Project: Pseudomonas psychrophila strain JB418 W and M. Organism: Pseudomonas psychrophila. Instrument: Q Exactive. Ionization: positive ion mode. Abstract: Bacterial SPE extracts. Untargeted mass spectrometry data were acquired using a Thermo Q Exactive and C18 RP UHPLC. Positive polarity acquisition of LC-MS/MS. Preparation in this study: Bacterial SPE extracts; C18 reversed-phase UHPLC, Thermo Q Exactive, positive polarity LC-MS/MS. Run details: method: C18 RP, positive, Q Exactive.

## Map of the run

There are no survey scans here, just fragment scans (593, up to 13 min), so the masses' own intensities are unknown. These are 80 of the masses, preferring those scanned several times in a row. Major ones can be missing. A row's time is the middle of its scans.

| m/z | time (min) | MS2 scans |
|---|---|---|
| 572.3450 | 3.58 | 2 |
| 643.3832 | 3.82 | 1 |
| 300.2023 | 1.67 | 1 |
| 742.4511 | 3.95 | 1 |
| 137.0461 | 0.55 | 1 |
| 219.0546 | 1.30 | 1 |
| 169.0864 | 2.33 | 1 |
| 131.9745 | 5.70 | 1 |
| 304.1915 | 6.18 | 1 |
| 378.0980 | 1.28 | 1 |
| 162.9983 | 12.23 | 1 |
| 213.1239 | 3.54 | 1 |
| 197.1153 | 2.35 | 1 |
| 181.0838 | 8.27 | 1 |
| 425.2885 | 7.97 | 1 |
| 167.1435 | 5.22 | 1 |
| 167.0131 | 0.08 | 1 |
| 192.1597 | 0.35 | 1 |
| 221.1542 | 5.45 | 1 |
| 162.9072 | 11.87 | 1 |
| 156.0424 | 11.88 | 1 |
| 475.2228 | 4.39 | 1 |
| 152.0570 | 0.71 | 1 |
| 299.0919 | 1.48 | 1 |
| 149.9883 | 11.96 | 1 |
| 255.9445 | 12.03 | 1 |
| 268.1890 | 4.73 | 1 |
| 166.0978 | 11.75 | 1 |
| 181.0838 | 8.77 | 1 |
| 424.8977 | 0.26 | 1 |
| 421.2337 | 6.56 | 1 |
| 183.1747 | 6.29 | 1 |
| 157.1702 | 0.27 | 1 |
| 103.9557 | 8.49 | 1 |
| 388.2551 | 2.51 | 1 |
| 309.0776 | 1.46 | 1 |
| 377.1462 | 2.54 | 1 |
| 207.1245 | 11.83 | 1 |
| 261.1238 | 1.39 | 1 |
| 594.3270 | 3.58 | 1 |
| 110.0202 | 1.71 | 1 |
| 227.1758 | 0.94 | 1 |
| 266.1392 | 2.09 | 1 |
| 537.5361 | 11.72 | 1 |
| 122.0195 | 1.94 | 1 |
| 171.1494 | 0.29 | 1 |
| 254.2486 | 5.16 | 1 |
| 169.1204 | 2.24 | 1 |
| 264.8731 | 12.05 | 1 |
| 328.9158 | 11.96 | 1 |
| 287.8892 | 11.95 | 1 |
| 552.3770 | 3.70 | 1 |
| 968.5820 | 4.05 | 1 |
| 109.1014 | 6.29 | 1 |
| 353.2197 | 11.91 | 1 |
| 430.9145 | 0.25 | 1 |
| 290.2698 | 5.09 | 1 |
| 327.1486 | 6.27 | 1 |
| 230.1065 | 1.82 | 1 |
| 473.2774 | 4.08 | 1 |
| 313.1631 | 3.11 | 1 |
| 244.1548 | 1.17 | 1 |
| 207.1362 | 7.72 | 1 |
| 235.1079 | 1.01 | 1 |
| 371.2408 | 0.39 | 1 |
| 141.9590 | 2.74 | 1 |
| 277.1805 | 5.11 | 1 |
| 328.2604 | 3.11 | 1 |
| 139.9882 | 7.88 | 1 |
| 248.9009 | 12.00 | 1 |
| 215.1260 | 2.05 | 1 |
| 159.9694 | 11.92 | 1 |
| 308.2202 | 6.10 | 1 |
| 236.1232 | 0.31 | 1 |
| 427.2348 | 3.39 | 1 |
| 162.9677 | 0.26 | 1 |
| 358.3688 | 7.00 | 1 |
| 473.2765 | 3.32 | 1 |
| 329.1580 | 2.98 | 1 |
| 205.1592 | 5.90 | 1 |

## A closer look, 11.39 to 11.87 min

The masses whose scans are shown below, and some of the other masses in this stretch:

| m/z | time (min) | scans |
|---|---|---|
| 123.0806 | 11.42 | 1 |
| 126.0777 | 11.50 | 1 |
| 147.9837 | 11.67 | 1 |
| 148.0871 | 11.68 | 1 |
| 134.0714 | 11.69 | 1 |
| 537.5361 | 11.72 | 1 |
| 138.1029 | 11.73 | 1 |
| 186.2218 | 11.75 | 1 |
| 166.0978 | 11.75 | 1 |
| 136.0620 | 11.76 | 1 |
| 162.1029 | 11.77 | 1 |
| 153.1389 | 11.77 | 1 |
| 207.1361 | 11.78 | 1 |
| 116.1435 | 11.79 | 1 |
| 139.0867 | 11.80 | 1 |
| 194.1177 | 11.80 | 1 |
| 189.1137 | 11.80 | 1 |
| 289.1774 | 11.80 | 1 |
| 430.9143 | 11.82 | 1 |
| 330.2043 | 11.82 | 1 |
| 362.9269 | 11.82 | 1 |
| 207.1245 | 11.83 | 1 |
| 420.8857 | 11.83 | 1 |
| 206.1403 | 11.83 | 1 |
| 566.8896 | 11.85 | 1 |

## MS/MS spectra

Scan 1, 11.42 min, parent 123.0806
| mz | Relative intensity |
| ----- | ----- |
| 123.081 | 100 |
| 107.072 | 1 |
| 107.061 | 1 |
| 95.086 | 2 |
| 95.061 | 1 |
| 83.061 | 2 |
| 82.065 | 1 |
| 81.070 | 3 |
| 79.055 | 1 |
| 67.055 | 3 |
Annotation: Ion C8H11O+, likely [M+H]+ of C8H10O; structure open. Class: Phenols.
Chance of each structure for C8H10O [M+H]+:
  3,4-Xylenol, Cc1ccc(O)cc1C, p=0.08
  2,6-Xylenol, Cc1cccc(C)c1O, p=0.06
  4-Ethylphenol, CCc1ccc(O)cc1, p=0.05
  2,4-dimethylphenol, Cc1ccc(O)c(C)c1, p=0.04
  2,3-dimethylphenol, Cc1cccc(O)c1C, p=0.04
  something else, p=0.73
Assigned peaks:
  123.081 precursor
  95.086 C7H11+ (CO lost)
  81.070 C6H9+ (C2H2O lost)
  79.055 C6H7+ (C2H4O lost)
  67.055 C5H7+ (C3H4O lost)

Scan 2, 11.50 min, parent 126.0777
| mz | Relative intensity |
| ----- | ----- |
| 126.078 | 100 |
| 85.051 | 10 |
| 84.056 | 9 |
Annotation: Ion formula C4H8N5+; adduct and structure open.
Assigned peaks:
  126.078 precursor
  84.056 C3H6N3+ (CH2N2 lost)

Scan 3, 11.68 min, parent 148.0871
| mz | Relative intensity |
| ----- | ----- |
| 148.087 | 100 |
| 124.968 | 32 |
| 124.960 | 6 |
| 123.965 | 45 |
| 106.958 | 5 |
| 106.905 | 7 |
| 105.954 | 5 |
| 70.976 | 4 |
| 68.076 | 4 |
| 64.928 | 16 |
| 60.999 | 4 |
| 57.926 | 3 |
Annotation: Tentative composition C8H10N3+. A better scan would help confirm this.

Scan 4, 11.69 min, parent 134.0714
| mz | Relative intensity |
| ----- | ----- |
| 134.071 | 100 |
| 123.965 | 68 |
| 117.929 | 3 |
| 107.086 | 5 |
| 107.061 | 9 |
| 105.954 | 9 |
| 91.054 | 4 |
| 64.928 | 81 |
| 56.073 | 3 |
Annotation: Ion formula C7H8N3+; adduct and structure open. Much of the strong signal is not assigned to this ion.

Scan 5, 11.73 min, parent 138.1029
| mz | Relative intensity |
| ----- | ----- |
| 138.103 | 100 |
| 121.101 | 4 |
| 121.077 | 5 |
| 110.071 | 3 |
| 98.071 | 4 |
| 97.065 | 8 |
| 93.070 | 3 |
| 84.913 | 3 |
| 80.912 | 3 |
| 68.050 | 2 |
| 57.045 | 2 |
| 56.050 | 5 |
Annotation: Ion C7H12N3+, likely [M+H]+ of C7H11N3; structure open.
Chance of each structure for C7H11N3 [M+H]+:
  N-cyclopropyl-5-methyl-1H-imidazol-2-amine, Cc1cnc(NC2CC2)[nH]1, p=0.07
  C=CCn1c(N)cnc1C (in silico), p=0.03
  something else, p=0.90
Assigned peaks:
  138.103 precursor
  121.077 C7H9N2+ (NH3 lost)
  110.071 C5H8N3+ (C2H4 lost)
  98.071 C4H8N3+ (C3H4 lost)
  68.050 C4H6N+ (C3H6N2 lost)
  57.045 C2H5N2+ (C5H7N lost)
  56.050 C3H6N+ (C4H6N2 lost)

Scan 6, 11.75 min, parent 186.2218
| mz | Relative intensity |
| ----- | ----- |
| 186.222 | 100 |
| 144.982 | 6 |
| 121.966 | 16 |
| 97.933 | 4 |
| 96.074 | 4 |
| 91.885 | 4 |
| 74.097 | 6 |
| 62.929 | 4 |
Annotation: Tentative composition C12H28N+.

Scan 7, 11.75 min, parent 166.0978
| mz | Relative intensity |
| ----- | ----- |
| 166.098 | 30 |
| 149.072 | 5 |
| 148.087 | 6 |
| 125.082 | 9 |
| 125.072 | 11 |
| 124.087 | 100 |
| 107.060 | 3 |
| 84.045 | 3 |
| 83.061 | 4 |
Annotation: Ion formula C8H12N3O+; adduct and structure open.
Assigned peaks:
  166.098 precursor
  149.072 C8H9N2O+ (NH3 lost)
  148.087 C8H10N3+ (H2O lost)
  125.072 C6H9N2O+ (C2H3N lost)
  124.087 C6H10N3+ (C2H2O lost)

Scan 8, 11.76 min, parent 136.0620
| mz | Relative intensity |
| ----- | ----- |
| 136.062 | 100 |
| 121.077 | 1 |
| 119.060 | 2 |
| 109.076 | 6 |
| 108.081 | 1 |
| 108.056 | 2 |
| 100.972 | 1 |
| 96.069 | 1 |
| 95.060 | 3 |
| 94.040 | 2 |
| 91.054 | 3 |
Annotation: Ion formula C5H6N5+; adduct and structure open.

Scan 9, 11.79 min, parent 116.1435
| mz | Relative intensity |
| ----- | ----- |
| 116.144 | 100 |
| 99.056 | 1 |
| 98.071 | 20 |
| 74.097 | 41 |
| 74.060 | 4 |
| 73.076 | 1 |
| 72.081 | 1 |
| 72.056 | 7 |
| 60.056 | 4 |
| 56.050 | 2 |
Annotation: Ion C7H18N+, likely [M+H]+ of C7H17N; structure open.
Assigned peaks:
  116.144 precursor
  74.097 C4H12N+ (C3H6 lost)

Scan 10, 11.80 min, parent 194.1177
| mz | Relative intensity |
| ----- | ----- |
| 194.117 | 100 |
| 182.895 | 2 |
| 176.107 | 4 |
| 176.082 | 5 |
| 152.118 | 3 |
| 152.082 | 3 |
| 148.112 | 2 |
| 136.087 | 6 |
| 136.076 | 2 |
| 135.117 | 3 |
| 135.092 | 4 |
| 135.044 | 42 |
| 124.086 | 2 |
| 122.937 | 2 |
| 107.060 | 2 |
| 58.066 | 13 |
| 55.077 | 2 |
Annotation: Ion formula C11H16NO2+; adduct and structure open. A better scan would help confirm this.
Chance of each structure for C11H16NO2 [M]+:
  (4-carboxyphenyl)methyl-trimethylazanium, C[N+](C)(C)Cc1ccc(C(=O)O)cc1, p=0.37
  something else, p=0.63
Assigned peaks:
  194.117 precursor
  176.107 C11H14NO+ (H2O lost)
  148.112 C10H14N+ (CH2O2 lost)
  136.076 C8H10NO+ (C3H6O lost)
  135.117 C10H15+ (CHNO2 lost)
  135.044 C8H7O2+ (C3H9N lost)
  58.066 C3H8N+

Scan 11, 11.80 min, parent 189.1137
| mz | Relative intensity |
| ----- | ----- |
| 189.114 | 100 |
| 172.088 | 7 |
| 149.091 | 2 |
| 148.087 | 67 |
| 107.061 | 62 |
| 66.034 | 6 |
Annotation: Ion formula C10H13N4+; adduct and structure open.
Assigned peaks:
  189.114 precursor
  172.088 C10H10N3+ (NH3 lost)
  148.087 C8H10N3+ (C2H3N lost)
  107.061 C6H7N2+ (C4H6N2 lost)
  66.034 C4H4N+

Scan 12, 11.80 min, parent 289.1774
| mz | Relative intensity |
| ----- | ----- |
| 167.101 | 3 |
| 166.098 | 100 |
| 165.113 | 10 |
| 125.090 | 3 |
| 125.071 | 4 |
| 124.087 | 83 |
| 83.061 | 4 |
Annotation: Ion C14H21N6O+, likely [M+H]+ of C14H20N6O; structure open. A better scan would help confirm this.
Assigned peaks:
  166.098 C8H12N3O+
  165.113 C8H13N4+
  124.087 C6H10N3+

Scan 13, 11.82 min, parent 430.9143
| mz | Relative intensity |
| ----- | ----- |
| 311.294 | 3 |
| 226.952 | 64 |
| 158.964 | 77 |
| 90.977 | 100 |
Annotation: Likely salt cluster ion.

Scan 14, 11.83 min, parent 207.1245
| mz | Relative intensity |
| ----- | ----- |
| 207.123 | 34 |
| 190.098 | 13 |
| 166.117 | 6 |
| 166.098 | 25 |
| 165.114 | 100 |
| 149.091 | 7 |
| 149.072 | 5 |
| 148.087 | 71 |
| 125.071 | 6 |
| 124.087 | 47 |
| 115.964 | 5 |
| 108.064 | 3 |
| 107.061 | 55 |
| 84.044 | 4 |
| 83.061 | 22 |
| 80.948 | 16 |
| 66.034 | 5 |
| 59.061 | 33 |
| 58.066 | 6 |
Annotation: Ion formula C10H15N4O+; adduct and structure open.
Assigned peaks:
  207.123 precursor
  190.098 C10H12N3O+ (NH3 lost)
  166.098 C8H12N3O+ (C2H3N lost)
  165.114 C8H13N4+ (C2H2O lost)
  149.072 C8H9N2O+ (C2H6N2 lost)
  148.087 C8H10N3+ (C2H5NO lost)
  125.071 C6H9N2O+ (C4H6N2 lost)
  124.087 C6H10N3+ (C4H5NO lost)
  107.061 C6H7N2+
  84.044 C4H6NO+
  83.061 C4H7N2+
  66.034 C4H4N+
  59.061 C2H7N2+
  58.066 C3H8N+

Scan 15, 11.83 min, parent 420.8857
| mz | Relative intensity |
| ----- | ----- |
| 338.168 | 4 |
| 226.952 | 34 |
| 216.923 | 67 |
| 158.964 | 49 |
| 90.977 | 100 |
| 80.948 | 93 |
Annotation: Likely inorganic or metal-containing ion.

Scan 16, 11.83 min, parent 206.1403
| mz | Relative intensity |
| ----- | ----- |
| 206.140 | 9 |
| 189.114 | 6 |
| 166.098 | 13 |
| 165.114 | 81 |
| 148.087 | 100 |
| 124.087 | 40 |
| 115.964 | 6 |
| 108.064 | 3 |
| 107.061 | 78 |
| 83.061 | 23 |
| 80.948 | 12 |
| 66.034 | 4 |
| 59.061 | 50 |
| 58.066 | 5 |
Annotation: Ion formula C10H16N5+; adduct and structure open.
Assigned peaks:
  206.140 precursor
  189.114 C10H13N4+ (NH3 lost)
  165.114 C8H13N4+ (C2H3N lost)
  148.087 C8H10N3+ (C2H6N2 lost)
  124.087 C6H10N3+ (C4H6N2 lost)
  107.061 C6H7N2+ (C4H9N3 lost)
  83.061 C4H7N2+
  59.061 C2H7N2+
  58.066 C3H8N+

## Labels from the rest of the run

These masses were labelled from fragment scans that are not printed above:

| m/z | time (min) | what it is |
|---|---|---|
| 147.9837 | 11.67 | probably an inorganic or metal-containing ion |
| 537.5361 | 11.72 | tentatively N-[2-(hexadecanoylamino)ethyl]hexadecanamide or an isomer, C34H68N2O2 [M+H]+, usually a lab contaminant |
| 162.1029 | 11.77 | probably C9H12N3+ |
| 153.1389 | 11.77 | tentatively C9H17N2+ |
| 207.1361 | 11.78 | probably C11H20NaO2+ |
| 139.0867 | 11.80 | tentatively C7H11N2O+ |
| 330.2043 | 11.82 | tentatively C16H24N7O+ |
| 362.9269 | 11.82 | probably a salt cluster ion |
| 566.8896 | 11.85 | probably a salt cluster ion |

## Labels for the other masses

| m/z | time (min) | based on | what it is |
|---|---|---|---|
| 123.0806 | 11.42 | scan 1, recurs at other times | probably C8H10O [M+H]+ (perhaps background, or a peak's tail) |
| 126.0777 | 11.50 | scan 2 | C4H8N5+ |
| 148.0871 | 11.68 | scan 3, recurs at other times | tentatively C8H10N3+ (perhaps background, or a peak's tail) |
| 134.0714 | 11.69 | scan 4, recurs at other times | probably C7H8N3+ (the spectrum may be mixed) (perhaps background, or a peak's tail) |
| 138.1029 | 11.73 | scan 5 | probably C7H11N3 [M+H]+ |
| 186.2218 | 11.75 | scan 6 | tentatively C12H28N+ |
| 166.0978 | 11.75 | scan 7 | C8H12N3O+ |
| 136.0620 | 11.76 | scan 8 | probably C5H6N5+ |
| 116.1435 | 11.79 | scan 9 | probably C7H17N [M+H]+ |
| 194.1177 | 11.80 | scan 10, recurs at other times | probably C11H16NO2+ (perhaps background, or a peak's tail) |
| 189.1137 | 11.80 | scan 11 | C10H13N4+ |
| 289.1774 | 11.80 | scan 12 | probably C14H20N6O [M+H]+ |
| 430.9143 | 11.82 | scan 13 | probably a salt cluster ion |
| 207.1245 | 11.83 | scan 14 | C10H15N4O+ |
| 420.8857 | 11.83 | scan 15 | probably an inorganic or metal-containing ion |
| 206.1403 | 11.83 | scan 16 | C10H16N5+ |